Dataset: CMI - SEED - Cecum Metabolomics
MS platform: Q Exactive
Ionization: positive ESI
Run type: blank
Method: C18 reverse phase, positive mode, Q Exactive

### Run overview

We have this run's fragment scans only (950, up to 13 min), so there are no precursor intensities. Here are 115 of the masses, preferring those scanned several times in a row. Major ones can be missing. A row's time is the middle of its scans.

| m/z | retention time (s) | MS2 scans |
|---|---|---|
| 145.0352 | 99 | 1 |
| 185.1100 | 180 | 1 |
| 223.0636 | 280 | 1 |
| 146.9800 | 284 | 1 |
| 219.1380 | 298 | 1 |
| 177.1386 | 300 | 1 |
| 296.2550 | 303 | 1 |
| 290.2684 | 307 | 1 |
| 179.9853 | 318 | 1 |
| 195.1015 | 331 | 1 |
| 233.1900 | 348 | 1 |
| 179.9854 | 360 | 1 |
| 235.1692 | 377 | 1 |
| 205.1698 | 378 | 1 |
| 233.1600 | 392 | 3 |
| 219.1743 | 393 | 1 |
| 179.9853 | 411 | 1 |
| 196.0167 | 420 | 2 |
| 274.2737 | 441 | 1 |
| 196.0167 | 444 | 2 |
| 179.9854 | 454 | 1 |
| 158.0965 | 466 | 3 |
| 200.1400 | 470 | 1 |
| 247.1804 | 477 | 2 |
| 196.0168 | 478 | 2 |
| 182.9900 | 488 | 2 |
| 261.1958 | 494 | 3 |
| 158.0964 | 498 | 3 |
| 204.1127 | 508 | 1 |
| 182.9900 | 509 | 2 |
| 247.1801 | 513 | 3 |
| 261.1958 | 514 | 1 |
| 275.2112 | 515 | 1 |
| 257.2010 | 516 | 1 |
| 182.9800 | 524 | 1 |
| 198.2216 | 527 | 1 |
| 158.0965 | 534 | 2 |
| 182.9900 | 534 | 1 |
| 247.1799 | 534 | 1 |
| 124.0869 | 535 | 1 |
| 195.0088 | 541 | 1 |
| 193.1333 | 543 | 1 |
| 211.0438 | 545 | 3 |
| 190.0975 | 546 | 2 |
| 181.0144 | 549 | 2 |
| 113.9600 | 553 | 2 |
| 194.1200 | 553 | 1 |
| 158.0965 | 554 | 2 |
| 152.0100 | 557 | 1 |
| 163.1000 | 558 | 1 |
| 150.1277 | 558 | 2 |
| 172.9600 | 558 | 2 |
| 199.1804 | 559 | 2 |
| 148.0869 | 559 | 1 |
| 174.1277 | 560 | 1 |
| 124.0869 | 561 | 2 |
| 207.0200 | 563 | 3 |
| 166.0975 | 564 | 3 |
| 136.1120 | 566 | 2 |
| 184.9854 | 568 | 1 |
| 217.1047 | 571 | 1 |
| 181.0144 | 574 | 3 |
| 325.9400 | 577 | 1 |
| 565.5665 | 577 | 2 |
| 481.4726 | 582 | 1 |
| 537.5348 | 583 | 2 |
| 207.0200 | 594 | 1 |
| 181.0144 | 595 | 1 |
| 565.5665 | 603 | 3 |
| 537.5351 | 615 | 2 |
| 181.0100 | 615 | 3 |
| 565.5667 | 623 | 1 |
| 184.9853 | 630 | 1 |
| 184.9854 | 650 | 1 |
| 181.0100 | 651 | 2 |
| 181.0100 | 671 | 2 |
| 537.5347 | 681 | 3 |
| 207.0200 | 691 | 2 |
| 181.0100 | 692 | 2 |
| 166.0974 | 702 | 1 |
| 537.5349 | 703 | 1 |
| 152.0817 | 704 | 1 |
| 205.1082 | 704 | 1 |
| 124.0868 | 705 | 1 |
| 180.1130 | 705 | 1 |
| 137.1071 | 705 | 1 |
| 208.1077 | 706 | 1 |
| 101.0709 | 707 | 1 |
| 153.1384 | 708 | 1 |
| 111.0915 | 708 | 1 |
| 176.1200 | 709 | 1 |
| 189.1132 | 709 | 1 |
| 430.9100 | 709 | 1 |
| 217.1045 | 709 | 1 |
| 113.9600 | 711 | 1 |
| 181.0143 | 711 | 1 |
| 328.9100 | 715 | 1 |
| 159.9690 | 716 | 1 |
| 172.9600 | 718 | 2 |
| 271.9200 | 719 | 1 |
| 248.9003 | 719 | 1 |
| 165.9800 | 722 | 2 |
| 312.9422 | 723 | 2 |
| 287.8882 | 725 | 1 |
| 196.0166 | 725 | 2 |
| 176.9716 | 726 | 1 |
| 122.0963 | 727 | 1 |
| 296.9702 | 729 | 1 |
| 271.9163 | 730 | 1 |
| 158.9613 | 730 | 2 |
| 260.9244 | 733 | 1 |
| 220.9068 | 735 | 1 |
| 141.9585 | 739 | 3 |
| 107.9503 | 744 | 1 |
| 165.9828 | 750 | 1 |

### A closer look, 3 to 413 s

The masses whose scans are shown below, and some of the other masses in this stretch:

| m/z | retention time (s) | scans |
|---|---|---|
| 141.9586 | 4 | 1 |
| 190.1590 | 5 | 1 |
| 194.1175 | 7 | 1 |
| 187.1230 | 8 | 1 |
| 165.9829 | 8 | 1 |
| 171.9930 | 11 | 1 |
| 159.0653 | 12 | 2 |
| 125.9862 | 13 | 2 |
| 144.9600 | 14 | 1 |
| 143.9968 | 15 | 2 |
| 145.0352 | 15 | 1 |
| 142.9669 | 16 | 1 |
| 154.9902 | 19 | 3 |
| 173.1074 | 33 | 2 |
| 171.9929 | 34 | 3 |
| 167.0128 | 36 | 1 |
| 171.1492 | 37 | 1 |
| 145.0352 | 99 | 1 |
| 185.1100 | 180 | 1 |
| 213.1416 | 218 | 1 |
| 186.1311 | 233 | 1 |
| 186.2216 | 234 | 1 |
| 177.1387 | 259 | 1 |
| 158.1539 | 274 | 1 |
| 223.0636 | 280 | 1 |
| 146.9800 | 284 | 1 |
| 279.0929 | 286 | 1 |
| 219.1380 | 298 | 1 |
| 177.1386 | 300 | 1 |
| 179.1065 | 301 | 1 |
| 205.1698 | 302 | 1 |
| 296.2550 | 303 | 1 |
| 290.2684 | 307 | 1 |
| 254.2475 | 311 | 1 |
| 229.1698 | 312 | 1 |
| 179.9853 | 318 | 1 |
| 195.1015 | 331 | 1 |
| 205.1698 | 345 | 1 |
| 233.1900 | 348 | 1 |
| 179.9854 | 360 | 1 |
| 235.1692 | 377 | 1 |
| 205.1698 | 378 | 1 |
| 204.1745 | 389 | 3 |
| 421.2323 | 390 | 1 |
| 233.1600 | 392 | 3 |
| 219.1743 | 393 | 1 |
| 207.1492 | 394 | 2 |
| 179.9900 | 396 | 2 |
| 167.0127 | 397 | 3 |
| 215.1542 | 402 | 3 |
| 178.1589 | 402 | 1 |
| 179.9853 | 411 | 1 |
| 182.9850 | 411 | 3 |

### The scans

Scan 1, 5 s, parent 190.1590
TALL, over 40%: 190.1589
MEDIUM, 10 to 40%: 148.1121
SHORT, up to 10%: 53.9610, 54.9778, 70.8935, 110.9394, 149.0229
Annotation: Precursor loses C3H6 to 148.1121. Tentative composition C13H20N+.

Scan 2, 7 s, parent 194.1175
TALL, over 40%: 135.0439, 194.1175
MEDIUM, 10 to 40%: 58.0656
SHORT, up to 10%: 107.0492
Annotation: Precursor loses C3H9N to 135.0439. Assigned product ions: 135.0439 C8H7O2+, 58.0656 C3H8N+. Tentatively (4-carboxyphenyl)methyl-trimethylazanium, C[N+](C)(C)Cc1ccc(C(=O)O)cc1 (C11H16NO2, [M]+).
Candidates for C11H16NO2 [M]+, with the chance of each:
  (4-carboxyphenyl)methyl-trimethylazanium, C[N+](C)(C)Cc1ccc(C(=O)O)cc1, p=0.58
  (3-carboxyphenyl)methyl-trimethylazanium, C[N+](C)(C)Cc1cccc(C(=O)O)c1, p=0.06
  not listed, p=0.36

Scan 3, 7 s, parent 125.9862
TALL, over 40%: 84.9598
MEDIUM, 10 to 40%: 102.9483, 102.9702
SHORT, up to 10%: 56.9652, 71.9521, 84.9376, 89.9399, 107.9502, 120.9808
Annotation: Likely inorganic or metal-containing ion.

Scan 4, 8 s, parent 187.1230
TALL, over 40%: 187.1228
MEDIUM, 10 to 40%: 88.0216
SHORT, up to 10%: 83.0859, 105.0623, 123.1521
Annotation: Tentative composition C12H15N2+. Another ion of the same compound would help confirm this.

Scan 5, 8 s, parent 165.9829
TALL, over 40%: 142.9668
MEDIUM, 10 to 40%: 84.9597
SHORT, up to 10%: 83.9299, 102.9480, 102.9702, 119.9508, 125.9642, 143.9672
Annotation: Likely inorganic or metal-containing ion.

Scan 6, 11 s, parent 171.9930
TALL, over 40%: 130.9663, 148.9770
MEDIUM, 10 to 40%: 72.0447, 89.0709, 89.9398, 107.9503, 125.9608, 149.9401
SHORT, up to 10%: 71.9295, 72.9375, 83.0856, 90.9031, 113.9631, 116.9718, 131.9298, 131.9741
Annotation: Likely inorganic or metal-containing ion.

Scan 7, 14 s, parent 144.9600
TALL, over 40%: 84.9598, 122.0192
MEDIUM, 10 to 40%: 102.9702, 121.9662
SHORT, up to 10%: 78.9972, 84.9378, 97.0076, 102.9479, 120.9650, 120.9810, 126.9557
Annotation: Likely inorganic or metal-containing ion.

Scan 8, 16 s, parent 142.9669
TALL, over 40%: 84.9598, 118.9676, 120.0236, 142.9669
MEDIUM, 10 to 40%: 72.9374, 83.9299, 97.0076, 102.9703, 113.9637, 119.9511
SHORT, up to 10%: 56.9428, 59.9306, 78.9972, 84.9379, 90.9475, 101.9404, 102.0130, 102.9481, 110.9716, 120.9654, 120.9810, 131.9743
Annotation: Likely inorganic or metal-containing ion.

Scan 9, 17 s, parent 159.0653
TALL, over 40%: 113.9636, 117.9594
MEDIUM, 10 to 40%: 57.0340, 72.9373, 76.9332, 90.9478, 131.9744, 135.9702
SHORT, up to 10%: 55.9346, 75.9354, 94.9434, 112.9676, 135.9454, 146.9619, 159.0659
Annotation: Likely inorganic or metal-containing ion.

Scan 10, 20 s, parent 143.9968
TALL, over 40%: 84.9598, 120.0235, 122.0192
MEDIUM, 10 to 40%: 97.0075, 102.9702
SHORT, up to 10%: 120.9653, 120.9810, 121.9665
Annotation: Likely inorganic or metal-containing ion. This scan alone may not settle the call.

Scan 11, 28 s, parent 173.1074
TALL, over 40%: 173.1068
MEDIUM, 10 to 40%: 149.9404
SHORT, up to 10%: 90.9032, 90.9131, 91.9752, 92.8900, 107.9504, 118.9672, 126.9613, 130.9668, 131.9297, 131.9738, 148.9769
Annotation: Likely inorganic or metal-containing ion.

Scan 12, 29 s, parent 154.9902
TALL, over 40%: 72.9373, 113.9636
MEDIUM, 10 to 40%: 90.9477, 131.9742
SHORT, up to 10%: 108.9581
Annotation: Likely inorganic or metal-containing ion.

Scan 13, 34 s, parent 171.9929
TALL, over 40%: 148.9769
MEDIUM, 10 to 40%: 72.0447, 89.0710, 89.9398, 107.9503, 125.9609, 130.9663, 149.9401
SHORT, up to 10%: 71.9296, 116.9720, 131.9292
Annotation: Likely inorganic or metal-containing ion.

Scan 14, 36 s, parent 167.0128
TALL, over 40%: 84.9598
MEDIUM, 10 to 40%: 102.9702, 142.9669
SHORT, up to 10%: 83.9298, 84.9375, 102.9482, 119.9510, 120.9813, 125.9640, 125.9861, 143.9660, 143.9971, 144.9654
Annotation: Likely inorganic or metal-containing ion.

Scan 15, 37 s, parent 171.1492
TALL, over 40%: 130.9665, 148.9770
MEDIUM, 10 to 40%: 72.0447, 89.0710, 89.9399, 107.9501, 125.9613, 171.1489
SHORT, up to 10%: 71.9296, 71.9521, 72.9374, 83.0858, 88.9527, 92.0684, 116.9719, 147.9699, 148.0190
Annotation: Fragments: 89.0710 C3H9N2O+, 83.0858 C6H11+, 72.0447 C3H6NO+. Tentative composition C9H19N2O+. Some main peaks are unassigned, so the spectrum may be mixed.

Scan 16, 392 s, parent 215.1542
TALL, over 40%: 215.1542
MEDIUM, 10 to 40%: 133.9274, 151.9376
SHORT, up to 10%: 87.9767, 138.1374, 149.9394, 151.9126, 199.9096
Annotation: Likely inorganic or metal-containing ion.

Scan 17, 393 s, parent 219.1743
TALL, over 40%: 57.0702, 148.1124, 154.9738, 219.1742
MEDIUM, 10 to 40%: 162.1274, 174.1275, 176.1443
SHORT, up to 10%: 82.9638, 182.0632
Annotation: The ion is C15H23O+. This scan alone may not settle the call.

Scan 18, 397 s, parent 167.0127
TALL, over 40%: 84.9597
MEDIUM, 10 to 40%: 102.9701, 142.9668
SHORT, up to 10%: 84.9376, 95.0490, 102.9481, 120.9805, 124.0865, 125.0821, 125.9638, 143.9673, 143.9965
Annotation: Likely inorganic or metal-containing ion.

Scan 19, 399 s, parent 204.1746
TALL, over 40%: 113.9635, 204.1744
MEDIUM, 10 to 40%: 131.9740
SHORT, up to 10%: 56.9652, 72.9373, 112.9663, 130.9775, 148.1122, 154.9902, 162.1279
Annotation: The ion is C14H22N+. Another ion of the same compound would help confirm this. Some main peaks are unassigned, so the spectrum may be mixed.

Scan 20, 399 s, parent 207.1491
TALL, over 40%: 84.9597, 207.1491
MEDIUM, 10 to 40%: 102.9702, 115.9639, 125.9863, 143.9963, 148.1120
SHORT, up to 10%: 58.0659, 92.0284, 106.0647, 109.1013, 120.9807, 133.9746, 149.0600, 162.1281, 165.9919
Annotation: Tentative composition C12H19N2O+. This spectrum alone may not be enough to confirm it. Some main peaks are unassigned, so the spectrum may be mixed.

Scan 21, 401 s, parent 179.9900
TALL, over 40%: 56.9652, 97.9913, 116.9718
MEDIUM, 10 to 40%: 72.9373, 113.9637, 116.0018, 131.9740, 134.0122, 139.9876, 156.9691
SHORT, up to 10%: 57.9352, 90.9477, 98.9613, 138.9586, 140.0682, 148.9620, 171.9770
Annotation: Likely inorganic or metal-containing ion.

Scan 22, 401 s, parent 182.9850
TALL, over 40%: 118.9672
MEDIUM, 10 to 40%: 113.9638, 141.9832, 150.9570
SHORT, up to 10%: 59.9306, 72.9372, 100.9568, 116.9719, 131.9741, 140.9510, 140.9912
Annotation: Likely inorganic or metal-containing ion.

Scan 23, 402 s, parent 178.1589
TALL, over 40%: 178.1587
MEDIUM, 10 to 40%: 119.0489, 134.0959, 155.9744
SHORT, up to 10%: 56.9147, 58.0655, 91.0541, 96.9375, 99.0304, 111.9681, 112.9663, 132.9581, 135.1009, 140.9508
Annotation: Tentative composition C12H20N+.

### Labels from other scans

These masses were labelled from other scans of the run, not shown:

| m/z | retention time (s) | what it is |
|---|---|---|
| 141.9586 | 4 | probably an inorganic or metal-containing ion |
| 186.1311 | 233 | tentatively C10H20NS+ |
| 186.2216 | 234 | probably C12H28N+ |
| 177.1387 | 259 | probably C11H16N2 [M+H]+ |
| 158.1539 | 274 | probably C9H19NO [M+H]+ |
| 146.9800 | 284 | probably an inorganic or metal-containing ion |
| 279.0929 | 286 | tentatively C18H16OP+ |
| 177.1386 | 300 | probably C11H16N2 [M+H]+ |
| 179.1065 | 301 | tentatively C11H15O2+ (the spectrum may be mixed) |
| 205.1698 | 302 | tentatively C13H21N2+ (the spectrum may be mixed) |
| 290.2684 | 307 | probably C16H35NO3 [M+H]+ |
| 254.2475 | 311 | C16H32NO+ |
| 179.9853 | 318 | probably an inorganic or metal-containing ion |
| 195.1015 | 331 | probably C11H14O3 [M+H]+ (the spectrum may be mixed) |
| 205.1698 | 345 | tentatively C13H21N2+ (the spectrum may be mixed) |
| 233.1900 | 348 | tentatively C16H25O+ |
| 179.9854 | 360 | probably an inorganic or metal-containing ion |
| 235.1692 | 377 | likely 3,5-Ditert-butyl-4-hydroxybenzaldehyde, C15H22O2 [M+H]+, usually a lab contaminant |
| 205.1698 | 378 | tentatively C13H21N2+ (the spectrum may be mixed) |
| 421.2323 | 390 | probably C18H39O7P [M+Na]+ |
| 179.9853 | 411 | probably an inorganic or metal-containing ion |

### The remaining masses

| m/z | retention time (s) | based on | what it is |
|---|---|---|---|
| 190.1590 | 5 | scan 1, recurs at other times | tentatively C13H20N+ (perhaps background, or a peak's tail) |
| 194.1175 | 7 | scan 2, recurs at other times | tentatively (4-carboxyphenyl)methyl-trimethylazanium, C11H16NO2 [M]+, usually a lab contaminant (perhaps background, or a peak's tail) |
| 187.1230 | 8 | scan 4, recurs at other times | tentatively C12H15N2+ (perhaps background, or a peak's tail) |
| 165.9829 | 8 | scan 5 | probably an inorganic or metal-containing ion |
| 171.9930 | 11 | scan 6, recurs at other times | probably an inorganic or metal-containing ion (perhaps background, or a peak's tail) |
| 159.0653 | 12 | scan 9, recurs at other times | probably an inorganic or metal-containing ion (perhaps background, or a peak's tail) |
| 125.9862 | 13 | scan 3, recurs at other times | probably an inorganic or metal-containing ion (perhaps background, or a peak's tail) |
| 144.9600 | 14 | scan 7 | probably an inorganic or metal-containing ion |
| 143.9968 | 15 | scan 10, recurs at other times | probably an inorganic or metal-containing ion (perhaps background, or a peak's tail) |
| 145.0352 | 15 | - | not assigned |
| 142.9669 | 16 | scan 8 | probably an inorganic or metal-containing ion |
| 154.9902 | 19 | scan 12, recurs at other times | probably an inorganic or metal-containing ion (perhaps background, or a peak's tail) |
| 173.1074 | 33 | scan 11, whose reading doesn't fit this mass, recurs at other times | not assigned (perhaps background, or a peak's tail) |
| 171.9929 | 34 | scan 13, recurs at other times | probably an inorganic or metal-containing ion (perhaps background, or a peak's tail) |
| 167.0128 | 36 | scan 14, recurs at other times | probably an inorganic or metal-containing ion (perhaps background, or a peak's tail) |
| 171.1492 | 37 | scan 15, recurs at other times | tentatively C9H19N2O+ (the spectrum may be mixed) (perhaps background, or a peak's tail) |
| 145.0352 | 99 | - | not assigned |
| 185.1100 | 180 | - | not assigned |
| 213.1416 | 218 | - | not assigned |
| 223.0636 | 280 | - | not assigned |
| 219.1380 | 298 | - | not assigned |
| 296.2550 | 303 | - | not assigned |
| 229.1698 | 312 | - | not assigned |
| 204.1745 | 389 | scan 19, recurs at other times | probably C14H22N+ (the spectrum may be mixed) (perhaps background, or a peak's tail) |
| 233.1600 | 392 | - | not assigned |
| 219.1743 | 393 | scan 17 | probably C15H23O+ |
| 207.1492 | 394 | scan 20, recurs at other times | tentatively C12H19N2O+ (the spectrum may be mixed) (perhaps background, or a peak's tail) |
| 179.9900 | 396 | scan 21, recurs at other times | probably an inorganic or metal-containing ion (perhaps background, or a peak's tail) |
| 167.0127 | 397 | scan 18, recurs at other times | probably an inorganic or metal-containing ion (perhaps background, or a peak's tail) |
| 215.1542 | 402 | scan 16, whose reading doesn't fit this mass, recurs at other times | not assigned (perhaps background, or a peak's tail) |
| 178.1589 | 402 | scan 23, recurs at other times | tentatively C12H20N+ (perhaps background, or a peak's tail) |
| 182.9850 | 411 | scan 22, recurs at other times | probably an inorganic or metal-containing ion (perhaps background, or a peak's tail) |